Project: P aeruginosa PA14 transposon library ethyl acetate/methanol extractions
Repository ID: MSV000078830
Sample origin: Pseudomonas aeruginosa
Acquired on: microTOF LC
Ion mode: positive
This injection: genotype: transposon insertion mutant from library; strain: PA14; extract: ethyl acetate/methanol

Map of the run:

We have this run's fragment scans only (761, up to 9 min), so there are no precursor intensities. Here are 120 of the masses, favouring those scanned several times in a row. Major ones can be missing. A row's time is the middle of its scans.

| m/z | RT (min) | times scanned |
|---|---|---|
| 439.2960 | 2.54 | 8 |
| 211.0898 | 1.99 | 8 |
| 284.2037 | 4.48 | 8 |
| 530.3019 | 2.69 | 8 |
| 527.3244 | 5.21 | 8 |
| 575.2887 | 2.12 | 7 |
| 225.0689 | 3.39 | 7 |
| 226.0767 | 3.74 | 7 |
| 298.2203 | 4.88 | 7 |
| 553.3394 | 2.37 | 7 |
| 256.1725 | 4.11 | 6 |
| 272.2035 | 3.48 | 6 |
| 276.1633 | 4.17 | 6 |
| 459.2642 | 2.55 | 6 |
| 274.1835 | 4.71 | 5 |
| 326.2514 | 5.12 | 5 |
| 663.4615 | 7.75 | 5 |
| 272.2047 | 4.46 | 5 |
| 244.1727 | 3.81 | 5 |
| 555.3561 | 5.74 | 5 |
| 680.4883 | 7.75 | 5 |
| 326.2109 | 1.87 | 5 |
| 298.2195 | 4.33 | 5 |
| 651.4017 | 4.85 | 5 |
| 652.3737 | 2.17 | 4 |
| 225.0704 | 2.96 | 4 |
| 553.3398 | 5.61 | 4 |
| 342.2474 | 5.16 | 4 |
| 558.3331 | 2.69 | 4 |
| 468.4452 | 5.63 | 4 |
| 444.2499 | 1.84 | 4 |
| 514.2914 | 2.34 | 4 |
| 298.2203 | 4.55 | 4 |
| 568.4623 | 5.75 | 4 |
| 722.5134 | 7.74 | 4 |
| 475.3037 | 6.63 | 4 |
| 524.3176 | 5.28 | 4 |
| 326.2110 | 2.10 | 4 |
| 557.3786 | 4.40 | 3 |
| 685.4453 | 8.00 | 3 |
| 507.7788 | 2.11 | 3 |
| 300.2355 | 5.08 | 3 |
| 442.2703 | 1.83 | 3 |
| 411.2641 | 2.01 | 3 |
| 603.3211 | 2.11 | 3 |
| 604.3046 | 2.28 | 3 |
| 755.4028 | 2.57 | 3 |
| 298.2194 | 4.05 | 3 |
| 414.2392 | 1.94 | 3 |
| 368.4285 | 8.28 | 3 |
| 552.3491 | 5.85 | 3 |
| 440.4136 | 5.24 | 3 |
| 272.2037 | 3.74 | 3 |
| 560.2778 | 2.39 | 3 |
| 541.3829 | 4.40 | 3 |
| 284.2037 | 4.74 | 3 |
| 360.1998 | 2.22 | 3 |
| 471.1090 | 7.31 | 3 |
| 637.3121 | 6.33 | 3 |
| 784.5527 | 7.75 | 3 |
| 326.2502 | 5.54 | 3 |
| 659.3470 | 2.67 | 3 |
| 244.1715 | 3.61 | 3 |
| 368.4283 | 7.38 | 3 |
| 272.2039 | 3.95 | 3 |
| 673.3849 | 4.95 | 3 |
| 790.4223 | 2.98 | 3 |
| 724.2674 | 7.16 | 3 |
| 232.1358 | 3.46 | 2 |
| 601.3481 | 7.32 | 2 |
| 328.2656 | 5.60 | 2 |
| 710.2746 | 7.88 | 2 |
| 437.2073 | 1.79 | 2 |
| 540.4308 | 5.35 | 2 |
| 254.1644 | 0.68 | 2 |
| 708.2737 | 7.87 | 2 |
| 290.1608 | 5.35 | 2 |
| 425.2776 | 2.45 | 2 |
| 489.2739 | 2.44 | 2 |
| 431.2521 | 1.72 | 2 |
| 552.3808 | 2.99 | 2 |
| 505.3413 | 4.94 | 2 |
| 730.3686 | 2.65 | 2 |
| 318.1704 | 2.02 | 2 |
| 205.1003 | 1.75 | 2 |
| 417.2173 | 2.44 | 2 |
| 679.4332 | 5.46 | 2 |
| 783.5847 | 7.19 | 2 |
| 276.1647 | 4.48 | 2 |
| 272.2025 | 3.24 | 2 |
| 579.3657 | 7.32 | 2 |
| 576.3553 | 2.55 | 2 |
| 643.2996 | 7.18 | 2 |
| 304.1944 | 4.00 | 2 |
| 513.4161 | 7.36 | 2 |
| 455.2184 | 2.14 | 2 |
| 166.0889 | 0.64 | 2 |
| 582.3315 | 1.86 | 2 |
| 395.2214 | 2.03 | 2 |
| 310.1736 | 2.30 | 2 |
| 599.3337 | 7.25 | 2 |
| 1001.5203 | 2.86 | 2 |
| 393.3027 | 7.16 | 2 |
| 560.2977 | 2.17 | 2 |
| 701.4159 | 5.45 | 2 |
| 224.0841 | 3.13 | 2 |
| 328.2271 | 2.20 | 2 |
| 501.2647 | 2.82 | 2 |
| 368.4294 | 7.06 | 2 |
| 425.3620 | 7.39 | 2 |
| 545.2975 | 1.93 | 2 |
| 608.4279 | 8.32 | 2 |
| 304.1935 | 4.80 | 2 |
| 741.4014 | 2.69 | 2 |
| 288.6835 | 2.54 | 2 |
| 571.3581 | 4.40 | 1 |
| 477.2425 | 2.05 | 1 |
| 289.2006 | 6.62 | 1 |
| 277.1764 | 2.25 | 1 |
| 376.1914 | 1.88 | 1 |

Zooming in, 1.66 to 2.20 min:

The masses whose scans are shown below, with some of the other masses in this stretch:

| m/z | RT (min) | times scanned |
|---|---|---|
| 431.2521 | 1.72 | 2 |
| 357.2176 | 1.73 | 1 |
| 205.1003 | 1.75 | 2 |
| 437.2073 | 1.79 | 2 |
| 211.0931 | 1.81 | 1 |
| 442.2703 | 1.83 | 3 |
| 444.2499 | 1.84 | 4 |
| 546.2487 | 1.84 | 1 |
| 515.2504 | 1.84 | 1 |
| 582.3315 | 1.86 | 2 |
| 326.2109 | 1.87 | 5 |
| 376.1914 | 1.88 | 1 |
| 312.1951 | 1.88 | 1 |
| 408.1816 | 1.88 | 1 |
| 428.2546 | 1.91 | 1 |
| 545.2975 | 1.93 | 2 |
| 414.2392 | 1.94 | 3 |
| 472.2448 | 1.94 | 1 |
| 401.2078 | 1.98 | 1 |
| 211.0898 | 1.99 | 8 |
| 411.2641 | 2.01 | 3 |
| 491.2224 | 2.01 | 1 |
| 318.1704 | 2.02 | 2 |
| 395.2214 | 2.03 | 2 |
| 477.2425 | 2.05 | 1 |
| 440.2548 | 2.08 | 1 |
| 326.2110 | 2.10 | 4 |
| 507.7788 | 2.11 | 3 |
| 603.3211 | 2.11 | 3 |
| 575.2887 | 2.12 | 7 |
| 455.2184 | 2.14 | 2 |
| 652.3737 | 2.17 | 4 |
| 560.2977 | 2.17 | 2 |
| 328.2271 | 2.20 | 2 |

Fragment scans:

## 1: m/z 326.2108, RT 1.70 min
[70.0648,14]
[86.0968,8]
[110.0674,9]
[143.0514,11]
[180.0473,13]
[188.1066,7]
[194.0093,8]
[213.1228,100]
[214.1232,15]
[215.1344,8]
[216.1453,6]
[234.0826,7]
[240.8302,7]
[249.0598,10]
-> Ion C16H28N3O4+, likely [M+H]+ of C16H27N3O4; structure open. Likely class: Polypeptides. This scan alone may not settle the call.
Fragment ions:
70.0648: C4H8N+
86.0968: C5H12N+
213.1228: C10H17N2O3+ loss of C6H11NO
Possible structures for C16H27N3O4 [M+H]+ (probability):
28% Ile-Pro-Pro, CCC(C)C(N)C(=O)N1CCCC1C(=O)N1CCCC1C(=O)O
24% Leu-Pro-Pro, CC(C)CC(N)C(=O)N1CCCC1C(=O)N1CCCC1C(=O)O
48% other

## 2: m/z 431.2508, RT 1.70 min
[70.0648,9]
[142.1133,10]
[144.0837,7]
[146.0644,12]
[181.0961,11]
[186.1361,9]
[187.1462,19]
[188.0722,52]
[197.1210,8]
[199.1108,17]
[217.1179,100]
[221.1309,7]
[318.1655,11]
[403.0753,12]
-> Ion C19H35N4O7+, likely [M+H]+ of C19H34N4O7; structure open. This scan alone may not settle the call.
Fragment ions:
70.0648: C4H8N+
181.0961: C9H13N2O2+
188.0722: C11H10NO2+
199.1108: C14H15O+
217.1179: C9H17N2O4+
318.1655: C13H24N3O6+ loss of C6H11NO

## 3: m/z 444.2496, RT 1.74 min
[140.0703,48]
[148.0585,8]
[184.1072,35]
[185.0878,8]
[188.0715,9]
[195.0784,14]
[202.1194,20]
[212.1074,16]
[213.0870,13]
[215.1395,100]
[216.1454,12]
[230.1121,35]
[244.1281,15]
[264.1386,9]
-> Ion C19H34N5O7+, likely [M+H]+ of C19H33N5O7; structure open. This scan alone may not settle the call.
Fragment ions:
140.0703: C7H10NO2+
184.1072: C8H14N3O2+
188.0715: C11H10NO2+
202.1194: C8H16N3O3+
212.1074: C14H14NO+
213.0870: C9H13N2O4+
215.1395: C10H19N2O3+
244.1281: C10H18N3O4+

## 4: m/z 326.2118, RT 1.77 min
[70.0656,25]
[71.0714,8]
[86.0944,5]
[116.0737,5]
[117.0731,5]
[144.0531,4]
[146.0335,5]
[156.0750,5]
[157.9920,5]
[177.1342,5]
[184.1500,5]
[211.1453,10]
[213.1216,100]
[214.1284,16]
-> [M+H]+ of C16H27N3O4; a weak lead is Ile-Pro-Pro, CCC(C)C(N)C(=O)N1CCCC1C(=O)N1CCCC1C(=O)O or something close to it.
Fragment ions:
70.0656: C4H8N+
146.0335: C7H4N3O+
156.0750: C6H10N3O2+ loss of C10H18O2
211.1453: C11H19N2O2+ loss of C5H9NO2
213.1216: C10H17N2O3+ loss of C6H11NO
Possible structures for C16H27N3O4 [M+H]+ (probability):
32% Ile-Pro-Pro, CCC(C)C(N)C(=O)N1CCCC1C(=O)N1CCCC1C(=O)O
26% Leu-Pro-Pro, CC(C)CC(N)C(=O)N1CCCC1C(=O)N1CCCC1C(=O)O
42% other

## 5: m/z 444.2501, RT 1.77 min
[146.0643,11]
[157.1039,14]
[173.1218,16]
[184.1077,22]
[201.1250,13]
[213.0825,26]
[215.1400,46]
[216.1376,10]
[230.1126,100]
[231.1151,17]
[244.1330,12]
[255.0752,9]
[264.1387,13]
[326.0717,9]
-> Ion C19H34N5O7+, likely [M+H]+ of C19H33N5O7; structure open. This scan alone may not settle the call.
Fragment ions:
184.1077: C8H14N3O2+
213.0825: C4H13N4O6+
215.1400: C10H19N2O3+
216.1376: C14H18NO+
230.1126: C9H16N3O4+
244.1330: C15H18NO2+
255.0752: C9H11N4O5+ loss of C10H23NO2
Possible structures for C19H33N5O7 [M+H]+ (probability):
6% CC(C)C(NC(=O)C(N)C(C)O)C(=O)N1CCCC1C(=O)NC(CCC(N)=O)C(=O)O (in silico)
4% CCC(C)C(NC(=O)C(N)CO)C(=O)N1CCCC1C(=O)NC(CCC(N)=O)C(=O)O (in silico)
90% other

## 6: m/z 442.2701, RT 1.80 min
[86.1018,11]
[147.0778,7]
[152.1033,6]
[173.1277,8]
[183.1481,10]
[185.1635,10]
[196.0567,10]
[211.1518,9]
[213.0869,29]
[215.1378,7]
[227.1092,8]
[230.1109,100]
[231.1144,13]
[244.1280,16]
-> Tentative composition C20H36N5O6+. This scan alone may not settle the call.
Fragment ions:
147.0778: C5H11N2O3+
152.1033: C4H14N3O3+
173.1277: C8H17N2O2+
183.1481: C10H19N2O+
196.0567: C4H10N3O6+
213.0869: C9H13N2O4+
215.1378: C10H19N2O3+
227.1092: C15H15O2+
Possible structures for C20H35N5O6 [M+H]+ (probability):
7% CCC(C)C(N)C(=O)NC(C(=O)N1CCCC1C(=O)NC(CC(N)=O)C(=O)O)C(C)C (in silico)
3% CC(C)CC(N)C(=O)NC(C(=O)N1CCCC1C(=O)NC(CC(N)=O)C(=O)O)C(C)C (in silico)
90% other

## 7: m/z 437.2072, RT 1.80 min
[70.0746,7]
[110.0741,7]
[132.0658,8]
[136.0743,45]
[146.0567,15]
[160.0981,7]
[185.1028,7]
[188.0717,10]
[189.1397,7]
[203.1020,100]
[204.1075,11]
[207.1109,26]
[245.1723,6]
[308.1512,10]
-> Ion C20H29N4O7+, likely [M+H]+ of C20H28N4O7; structure open. Likely class: Polypeptides. This scan alone may not settle the call.
Fragment ions:
132.0658: C5H10NO3+
146.0567: C4H8N3O3+
160.0981: C7H14NO3+
185.1028: C7H13N4O2+
188.0717: C11H10NO2+
189.1397: C12H17N2+
203.1020: C8H15N2O4+
245.1723: C13H25O4+ loss of C7H4N4O3
308.1512: C16H22NO5+ loss of C4H7N3O2
Possible structures for C20H28N4O7 [M+H]+ (probability):
8% CC(NC(=O)C(N)Cc1ccc(O)cc1)C(=O)N1CCCC1C(=O)NC(CO)C(=O)O (in silico)
5% CC(N)C(=O)NC(Cc1ccc(O)cc1)C(=O)N1CCCC1C(=O)NC(CO)C(=O)O (in silico)
87% other

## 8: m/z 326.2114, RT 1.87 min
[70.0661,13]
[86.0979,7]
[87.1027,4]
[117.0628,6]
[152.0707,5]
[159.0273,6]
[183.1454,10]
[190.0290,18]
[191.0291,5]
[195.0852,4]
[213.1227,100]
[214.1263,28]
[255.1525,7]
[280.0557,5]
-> Tentative composition C16H28N3O4+. This scan alone may not settle the call.
Fragment ions:
70.0661: C4H8N+
86.0979: C5H12N+
152.0707: C8H10NO2+ loss of C8H18N2O2
213.1227: C10H17N2O3+ loss of C6H11NO
Possible structures for C16H27N3O4 [M+H]+ (probability):
25% Ile-Pro-Pro, CCC(C)C(N)C(=O)N1CCCC1C(=O)N1CCCC1C(=O)O
24% Leu-Pro-Pro, CC(C)CC(N)C(=O)N1CCCC1C(=O)N1CCCC1C(=O)O
51% other

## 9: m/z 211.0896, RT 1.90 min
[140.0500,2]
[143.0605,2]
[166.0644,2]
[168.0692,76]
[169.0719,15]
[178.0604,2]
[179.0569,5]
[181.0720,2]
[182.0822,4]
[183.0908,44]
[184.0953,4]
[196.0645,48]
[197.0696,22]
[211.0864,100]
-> [M+H]+ of C13H10N2O, probably Pyocyanin, C[n+]1c2ccccc2nc2c([O-])cccc21. Likely class: Diazanaphthalenes.
Fragment ions:
183.0908: C12H11N2+ loss of CO
211.0864: C13H11N2O+ (precursor)
Possible structures for C13H10N2O [M+H]+ (probability):
90% Pyocyanin, C[n+]1c2ccccc2nc2c([O-])cccc21
10% other

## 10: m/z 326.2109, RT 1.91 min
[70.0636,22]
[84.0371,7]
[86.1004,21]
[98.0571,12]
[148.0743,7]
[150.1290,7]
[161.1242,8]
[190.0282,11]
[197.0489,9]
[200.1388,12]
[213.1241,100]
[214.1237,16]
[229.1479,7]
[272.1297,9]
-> Ion C16H28N3O4+, likely [M+H]+ of C16H27N3O4; structure open. This scan alone may not settle the call.
Fragment ions:
70.0636: C4H8N+
148.0743: C9H10NO+ loss of C7H18N2O3
150.1290: C10H16N+ loss of C6H12N2O4
200.1388: C9H18N3O2+ loss of C7H10O2
213.1241: C10H17N2O3+ loss of C6H11NO
214.1237: C14H16NO+
Possible structures for C16H27N3O4 [M+H]+ (probability):
26% Ile-Pro-Pro, CCC(C)C(N)C(=O)N1CCCC1C(=O)N1CCCC1C(=O)O
26% Leu-Pro-Pro, CC(C)CC(N)C(=O)N1CCCC1C(=O)N1CCCC1C(=O)O
48% other

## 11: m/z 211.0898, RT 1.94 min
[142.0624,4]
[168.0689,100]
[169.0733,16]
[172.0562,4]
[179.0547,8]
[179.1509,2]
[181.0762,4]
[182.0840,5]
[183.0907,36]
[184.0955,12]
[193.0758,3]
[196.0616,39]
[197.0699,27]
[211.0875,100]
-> [M+H]+ of C13H10N2O, probably Pyocyanin, C[n+]1c2ccccc2nc2c([O-])cccc21. Likely class: Diazanaphthalenes.
Fragment ions:
181.0762: C12H9N2+ loss of CH2O
183.0907: C12H11N2+ loss of CO
197.0699: C12H9N2O+ loss of CH2
211.0875: C13H11N2O+ (precursor)
Possible structures for C13H10N2O [M+H]+ (probability):
89% Pyocyanin, C[n+]1c2ccccc2nc2c([O-])cccc21
11% other

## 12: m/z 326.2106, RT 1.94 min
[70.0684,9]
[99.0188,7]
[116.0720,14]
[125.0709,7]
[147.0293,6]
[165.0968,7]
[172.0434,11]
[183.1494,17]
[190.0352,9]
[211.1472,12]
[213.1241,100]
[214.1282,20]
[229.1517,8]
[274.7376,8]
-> Tentative composition C16H28N3O4+.
Fragment ions:
99.0188: C3H3N2O2+
116.0720: C5H10NO2+
125.0709: C6H9N2O+
183.1494: C10H19N2O+ loss of C6H9NO3
213.1241: C10H17N2O3+ loss of C6H11NO
Possible structures for C16H27N3O4 [M+H]+ (probability):
35% Ile-Pro-Pro, CCC(C)C(N)C(=O)N1CCCC1C(=O)N1CCCC1C(=O)O
17% Leu-Pro-Pro, CC(C)CC(N)C(=O)N1CCCC1C(=O)N1CCCC1C(=O)O
48% other

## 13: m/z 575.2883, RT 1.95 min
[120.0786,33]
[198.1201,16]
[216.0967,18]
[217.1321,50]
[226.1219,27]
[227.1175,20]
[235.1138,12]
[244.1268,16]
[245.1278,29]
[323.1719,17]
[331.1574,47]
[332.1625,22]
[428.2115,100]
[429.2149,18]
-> [M+H]+ of C27H38N6O8; a weak lead is NC(=O)CCC(NC(=O)C1CCCN1C(=O)C1CCCN1C(=O)C(N)Cc1ccccc1)C(=O)NC(CO)C(=O)O or something close to it. This scan alone may not settle the call.
Fragment ions:
216.0967: C8H14N3O4+
226.1219: C15H16NO+
227.1175: C14H15N2O+
245.1278: C14H17N2O2+

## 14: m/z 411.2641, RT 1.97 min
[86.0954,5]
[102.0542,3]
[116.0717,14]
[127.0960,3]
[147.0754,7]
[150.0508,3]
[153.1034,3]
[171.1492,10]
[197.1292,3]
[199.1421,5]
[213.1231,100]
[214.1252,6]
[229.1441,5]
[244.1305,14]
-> [M+H]+ of C20H34N4O5; a weak lead is CC(C)C(N)C(=O)NC(C(=O)N1CCCC1C(=O)N1CCCC1C(=O)O)C(C)C or something close to it. Likely class: Polypeptides.
Fragment ions:
86.0954: C5H12N+
116.0717: C5H10NO2+
147.0754: C5H11N2O3+
171.1492: C9H19N2O+
199.1421: C10H19N2O2+
213.1231: C10H17N2O3+ loss of C10H18N2O2
229.1441: C12H21O4+ loss of C8H14N4O
244.1305: C10H18N3O4+ loss of C10H17NO

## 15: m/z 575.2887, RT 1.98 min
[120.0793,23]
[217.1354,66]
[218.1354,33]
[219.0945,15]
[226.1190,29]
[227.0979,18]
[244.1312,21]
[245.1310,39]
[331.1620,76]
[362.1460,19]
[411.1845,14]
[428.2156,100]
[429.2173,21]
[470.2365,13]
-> [M+H]+ of C27H38N6O8; a weak lead is NC(=O)CCC(NC(=O)C1CCCN1C(=O)C1CCCN1C(=O)C(N)Cc1ccccc1)C(=O)NC(CO)C(=O)O or something close to it. Likely class: Polypeptides. This scan alone may not settle the call.
Fragment ions:
120.0793: C8H10N+
217.1354: C13H17N2O+
226.1190: C10H16N3O3+
227.0979: C5H15N4O6+
362.1460: C16H20N5O5+
470.2365: C24H32N5O5+ loss of C3H7NO3

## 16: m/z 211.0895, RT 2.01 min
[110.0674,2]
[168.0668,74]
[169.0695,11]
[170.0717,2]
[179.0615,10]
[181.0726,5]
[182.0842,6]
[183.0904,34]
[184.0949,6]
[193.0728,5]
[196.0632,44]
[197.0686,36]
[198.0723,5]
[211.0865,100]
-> [M+H]+ of C13H10N2O, probably Pyocyanin, C[n+]1c2ccccc2nc2c([O-])cccc21.
Fragment ions:
179.0615: C12H7N2+ loss of CH4O
183.0904: C12H11N2+ loss of CO
197.0686: C12H9N2O+ loss of CH2
211.0865: C13H11N2O+ (precursor)
Possible structures for C13H10N2O [M+H]+ (probability):
89% Pyocyanin, C[n+]1c2ccccc2nc2c([O-])cccc21
11% other

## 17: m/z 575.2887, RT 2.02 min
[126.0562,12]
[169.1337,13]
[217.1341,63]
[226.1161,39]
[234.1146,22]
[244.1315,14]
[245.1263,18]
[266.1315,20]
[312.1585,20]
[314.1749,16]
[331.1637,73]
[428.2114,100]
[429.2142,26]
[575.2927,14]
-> [M+H]+ of C27H38N6O8; a weak lead is NC(=O)CCC(NC(=O)C1CCCN1C(=O)C1CCCN1C(=O)C(N)Cc1ccccc1)C(=O)NC(CO)C(=O)O or something close to it. Likely class: Polypeptides. This scan alone may not settle the call.
Fragment ions:
126.0562: C6H8NO2+
169.1337: C9H17N2O+
217.1341: C13H17N2O+
314.1749: C19H24NO3+

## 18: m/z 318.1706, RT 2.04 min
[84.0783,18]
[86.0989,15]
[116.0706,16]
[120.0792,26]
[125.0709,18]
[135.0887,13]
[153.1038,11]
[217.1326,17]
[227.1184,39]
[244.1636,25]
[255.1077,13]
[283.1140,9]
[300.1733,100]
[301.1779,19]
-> Tentative composition C18H24NO4+. This scan alone may not settle the call. Some main peaks are unassigned, so the spectrum may be mixed.

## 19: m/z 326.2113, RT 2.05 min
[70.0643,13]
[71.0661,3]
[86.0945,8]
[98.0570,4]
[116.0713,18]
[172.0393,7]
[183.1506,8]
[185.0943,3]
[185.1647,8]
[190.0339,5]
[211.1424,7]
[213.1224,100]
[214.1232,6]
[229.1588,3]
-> Tentative composition C16H28N3O4+. This scan alone may not settle the call.
Fragment ions:
70.0643: C4H8N+
86.0945: C5H12N+
116.0713: C5H10NO2+
172.0393: C10H6NO2+
183.1506: C10H19N2O+ loss of C6H9NO3
185.1647: C10H21N2O+ loss of C6H7NO3
211.1424: C11H19N2O2+ loss of C5H9NO2
213.1224: C10H17N2O3+ loss of C6H11NO
Possible structures for C16H27N3O4 [M+H]+ (probability):
21% Ile-Pro-Pro, CCC(C)C(N)C(=O)N1CCCC1C(=O)N1CCCC1C(=O)O
19% Leu-Pro-Pro, CC(C)CC(N)C(=O)N1CCCC1C(=O)N1CCCC1C(=O)O
60% other

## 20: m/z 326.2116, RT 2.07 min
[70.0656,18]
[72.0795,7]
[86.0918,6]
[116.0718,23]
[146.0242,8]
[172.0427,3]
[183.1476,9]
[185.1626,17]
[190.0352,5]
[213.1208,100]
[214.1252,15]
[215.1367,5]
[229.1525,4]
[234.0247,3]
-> [M+H]+ of C16H27N3O4; a weak lead is Ile-Pro-Pro, CCC(C)C(N)C(=O)N1CCCC1C(=O)N1CCCC1C(=O)O or something close to it.
Fragment ions:
70.0656: C4H8N+
72.0795: C4H10N+
116.0718: C5H10NO2+
183.1476: C10H19N2O+ loss of C6H9NO3
185.1626: C10H21N2O+ loss of C6H7NO3
213.1208: C10H17N2O3+ loss of C6H11NO
215.1367: C10H19N2O3+ loss of C6H9NO
Possible structures for C16H27N3O4 [M+H]+ (probability):
32% Ile-Pro-Pro, CCC(C)C(N)C(=O)N1CCCC1C(=O)N1CCCC1C(=O)O
26% Leu-Pro-Pro, CC(C)CC(N)C(=O)N1CCCC1C(=O)N1CCCC1C(=O)O
42% other

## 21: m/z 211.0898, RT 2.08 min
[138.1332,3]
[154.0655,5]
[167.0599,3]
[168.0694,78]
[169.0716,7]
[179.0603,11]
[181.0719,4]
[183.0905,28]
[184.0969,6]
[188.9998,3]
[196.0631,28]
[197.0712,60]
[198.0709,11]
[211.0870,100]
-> [M+H]+ of C13H10N2O; best candidate, uncertain: Pyocyanin, C[n+]1c2ccccc2nc2c([O-])cccc21. Likely class: Diazanaphthalenes.
Fragment ions:
154.0655: C11H8N+ loss of C2H3NO
179.0603: C12H7N2+ loss of CH4O
183.0905: C12H11N2+ loss of CO
197.0712: C12H9N2O+ loss of CH2
211.0870: C13H11N2O+ (precursor)
Possible structures (probability):
52% Pyocyanin, C[n+]1c2ccccc2nc2c([O-])cccc21 as [M+H]+
5% C[n+]1c2ccccc2nc2cc(O)ccc21 as [M]+
43% other

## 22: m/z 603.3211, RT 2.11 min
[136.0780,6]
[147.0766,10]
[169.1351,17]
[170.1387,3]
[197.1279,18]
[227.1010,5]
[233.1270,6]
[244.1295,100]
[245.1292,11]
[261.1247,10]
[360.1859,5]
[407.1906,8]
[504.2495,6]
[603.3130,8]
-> Likely CC(C)C(N)C(=O)N1CCCC1C(=O)NC(Cc1ccc(O)cc1)C(=O)N1CCCC1C(=O)NC(CCC(N)=O)C(=O)O or a close isomer (C29H42N6O8, [M+H]+).
Fragment ions:
147.0766: C5H11N2O3+
169.1351: C9H17N2O+
197.1279: C10H17N2O2+
244.1295: C10H18N3O4+
245.1292: C14H17N2O2+
360.1859: C14H26N5O6+
504.2495: C24H34N5O7+ loss of C5H9NO
603.3130: C29H43N6O8+ (precursor)

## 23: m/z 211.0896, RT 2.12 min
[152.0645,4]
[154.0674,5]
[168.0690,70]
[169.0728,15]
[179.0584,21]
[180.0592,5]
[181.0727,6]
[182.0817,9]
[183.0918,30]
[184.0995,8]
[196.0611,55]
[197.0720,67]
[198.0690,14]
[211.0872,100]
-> [M+H]+ of C13H10N2O; best candidate, uncertain: Pyocyanin, C[n+]1c2ccccc2nc2c([O-])cccc21. Likely class: Diazanaphthalenes.
Fragment ions:
179.0584: C12H7N2+ loss of CH4O
183.0918: C12H11N2+ loss of CO
197.0720: C12H9N2O+ loss of CH2
211.0872: C13H11N2O+ (precursor)
Possible structures (probability):
50% Pyocyanin, C[n+]1c2ccccc2nc2c([O-])cccc21 as [M+H]+
5% C[n+]1c2ccccc2nc2cc(O)ccc21 as [M]+
45% other

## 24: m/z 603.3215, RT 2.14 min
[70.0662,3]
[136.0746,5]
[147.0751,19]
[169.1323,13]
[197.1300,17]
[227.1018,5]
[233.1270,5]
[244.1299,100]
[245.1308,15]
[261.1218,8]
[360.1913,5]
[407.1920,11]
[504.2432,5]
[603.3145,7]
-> Likely CC(C)C(N)C(=O)N1CCCC1C(=O)NC(Cc1ccc(O)cc1)C(=O)N1CCCC1C(=O)NC(CCC(N)=O)C(=O)O or a close isomer (C29H42N6O8, [M+H]+).
Fragment ions:
136.0746: C8H10NO+
169.1323: C9H17N2O+
197.1300: C10H17N2O2+
244.1299: C10H18N3O4+
504.2432: C24H34N5O7+ loss of C5H9NO
603.3145: C29H43N6O8+ (precursor)

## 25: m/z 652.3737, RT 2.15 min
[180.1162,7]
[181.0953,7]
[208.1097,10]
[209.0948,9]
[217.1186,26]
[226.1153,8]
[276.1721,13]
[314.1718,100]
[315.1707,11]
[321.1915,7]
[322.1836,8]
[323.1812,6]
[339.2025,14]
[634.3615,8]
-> Ion C30H50N7O9+, likely [M+H]+ of C30H49N7O9; structure open. This scan alone may not settle the call.
Fragment ions:
209.0948: C15H13O+
226.1153: C5H16N5O5+
634.3615: C30H48N7O8+ loss of H2O
Possible structures for C30H49N7O9 [M+H]+ (probability):
11% CC(C)CC(NC(=O)C1CCCN1C(=O)C(N)CCC(N)=O)C(=O)N1CCCC1C(=O)N1CCCC1C(=O)NC(C(=O)O)C(C)O (in silico)
89% other

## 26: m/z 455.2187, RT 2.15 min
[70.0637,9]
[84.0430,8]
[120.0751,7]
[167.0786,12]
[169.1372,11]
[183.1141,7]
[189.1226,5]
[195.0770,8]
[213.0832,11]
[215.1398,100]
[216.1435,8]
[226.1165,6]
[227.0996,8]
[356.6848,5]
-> Ion C20H31N4O8+, likely [M+H]+ of C20H30N4O8; structure open. This scan alone may not settle the call.
Fragment ions:
70.0637: C4H8N+
120.0751: C3H10N3O2+
183.1141: C9H15N2O2+
189.1226: C8H17N2O3+
195.0770: C9H11N2O3+
213.0832: C4H13N4O6+
215.1398: C10H19N2O3+
227.0996: C5H15N4O6+
Possible structures for C20H30N4O8 [M+H]+ (probability):
18% CC(C)C(NC(=O)C1CCCN1C(=O)C(CCC(=O)O)NC(=O)C1CCC(=O)N1)C(=O)O (in silico)
82% other

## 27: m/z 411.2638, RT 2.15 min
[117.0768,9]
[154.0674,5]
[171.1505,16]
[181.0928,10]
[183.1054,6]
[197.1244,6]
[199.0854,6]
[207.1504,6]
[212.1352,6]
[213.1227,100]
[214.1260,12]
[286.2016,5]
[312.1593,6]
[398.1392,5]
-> [M+H]+ of C20H34N4O5; a weak lead is CC(C)C(N)C(=O)NC(C(=O)N1CCCC1C(=O)N1CCCC1C(=O)O)C(C)C or something close to it. Likely class: Polypeptides. This scan alone may not settle the call.
Fragment ions:
171.1505: C9H19N2O+
181.0928: C4H13N4O4+
197.1244: C5H17N4O4+
199.0854: C12H11N2O+
207.1504: C12H19N2O+
213.1227: C10H17N2O3+ loss of C10H18N2O2
286.2016: C15H28NO4+ loss of C5H7N3O

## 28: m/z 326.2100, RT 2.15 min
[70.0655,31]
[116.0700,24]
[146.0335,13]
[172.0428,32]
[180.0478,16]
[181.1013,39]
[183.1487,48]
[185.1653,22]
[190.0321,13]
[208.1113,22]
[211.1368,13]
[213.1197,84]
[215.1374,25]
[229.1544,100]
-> Tentative composition C16H28N3O4+. This scan alone may not settle the call.
Fragment ions:
70.0655: C4H8N+
116.0700: C5H10NO2+
146.0335: C7H4N3O+
181.1013: C14H13+
183.1487: C10H19N2O+ loss of C6H9NO3
185.1653: C10H21N2O+ loss of C6H7NO3
208.1113: C15H14N+
215.1374: C10H19N2O3+ loss of C6H9NO
229.1544: C11H21N2O3+ loss of C5H7NO
Possible structures for C16H27N3O4 [M+H]+ (probability):
13% Pro-Ile-Pro, CCC(C)C(NC(=O)C1CCCN1)C(=O)N1CCCC1C(=O)O
12% Pro-Leu-Pro, CC(C)CC(NC(=O)C1CCCN1)C(=O)N1CCCC1C(=O)O
75% other

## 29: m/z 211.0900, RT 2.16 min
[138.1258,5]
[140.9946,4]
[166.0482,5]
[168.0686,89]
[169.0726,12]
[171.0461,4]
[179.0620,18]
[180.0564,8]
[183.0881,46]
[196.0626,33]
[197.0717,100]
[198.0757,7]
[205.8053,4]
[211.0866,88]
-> [M+H]+ of C13H10N2O; best candidate, uncertain: Pyocyanin, C[n+]1c2ccccc2nc2c([O-])cccc21.
Fragment ions:
179.0620: C12H7N2+ loss of CH4O
197.0717: C12H9N2O+ loss of CH2
211.0866: C13H11N2O+ (precursor)
Possible structures (probability):
51% Pyocyanin, C[n+]1c2ccccc2nc2c([O-])cccc21 as [M+H]+
5% C[n+]1c2ccccc2nc2cc(O)ccc21 as [M]+
44% other

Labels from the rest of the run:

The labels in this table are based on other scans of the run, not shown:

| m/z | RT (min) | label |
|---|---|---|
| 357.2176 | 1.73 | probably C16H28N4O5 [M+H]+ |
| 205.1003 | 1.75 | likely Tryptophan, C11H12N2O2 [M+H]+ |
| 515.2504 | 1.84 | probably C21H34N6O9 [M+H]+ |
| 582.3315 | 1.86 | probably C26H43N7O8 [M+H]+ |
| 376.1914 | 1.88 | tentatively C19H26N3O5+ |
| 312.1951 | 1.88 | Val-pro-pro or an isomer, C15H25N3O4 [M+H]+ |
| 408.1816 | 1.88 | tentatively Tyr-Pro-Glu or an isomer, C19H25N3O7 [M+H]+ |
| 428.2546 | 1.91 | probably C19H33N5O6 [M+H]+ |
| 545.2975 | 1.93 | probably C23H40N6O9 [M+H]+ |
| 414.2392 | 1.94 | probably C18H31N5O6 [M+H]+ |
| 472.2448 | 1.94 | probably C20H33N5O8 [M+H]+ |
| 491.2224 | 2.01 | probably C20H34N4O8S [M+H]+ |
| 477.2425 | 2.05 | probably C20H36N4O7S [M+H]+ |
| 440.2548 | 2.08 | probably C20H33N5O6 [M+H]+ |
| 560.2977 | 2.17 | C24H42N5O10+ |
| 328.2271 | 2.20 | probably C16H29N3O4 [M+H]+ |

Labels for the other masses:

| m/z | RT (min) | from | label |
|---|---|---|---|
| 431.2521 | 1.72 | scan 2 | probably C19H34N4O7 [M+H]+ |
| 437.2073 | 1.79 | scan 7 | probably C20H28N4O7 [M+H]+ |
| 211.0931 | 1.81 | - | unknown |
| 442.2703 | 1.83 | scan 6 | tentatively C20H36N5O6+ |
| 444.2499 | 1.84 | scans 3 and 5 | probably C19H33N5O7 [M+H]+ |
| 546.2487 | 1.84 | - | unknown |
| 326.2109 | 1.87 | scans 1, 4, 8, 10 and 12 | tentatively Ile-Pro-Pro or an isomer, C16H27N3O4 [M+H]+ |
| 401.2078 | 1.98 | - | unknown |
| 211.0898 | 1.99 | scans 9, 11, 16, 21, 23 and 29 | likely Pyocyanin, C13H10N2O [M+H]+ |
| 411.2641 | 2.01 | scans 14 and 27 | tentatively CC(C)C(N)C(=O)NC(C(=O)N1CCCC1C(=O)N1CCCC1C(=O)O)C(C)C or an isomer, C20H34N4O5 [M+H]+ |
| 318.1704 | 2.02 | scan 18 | tentatively C18H24NO4+ (the spectrum may be mixed) |
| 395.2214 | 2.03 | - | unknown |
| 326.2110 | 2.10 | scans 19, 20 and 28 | tentatively Ile-Pro-Pro or an isomer, C16H27N3O4 [M+H]+ |
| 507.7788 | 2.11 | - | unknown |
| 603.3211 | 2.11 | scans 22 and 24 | likely CC(C)C(N)C(=O)N1CCCC1C(=O)NC(Cc1ccc(O)cc1)C(=O)N1CCCC1C(=O)NC(CCC(N)=O)C(=O)O or an isomer, C29H42N6O8 [M+H]+ |
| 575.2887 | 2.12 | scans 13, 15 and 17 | tentatively NC(=O)CCC(NC(=O)C1CCCN1C(=O)C1CCCN1C(=O)C(N)Cc1ccccc1)C(=O)NC(CO)C(=O)O or an isomer, C27H38N6O8 [M+H]+ |
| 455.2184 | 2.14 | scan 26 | probably C20H30N4O8 [M+H]+ |
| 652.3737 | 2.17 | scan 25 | probably C30H49N7O9 [M+H]+ |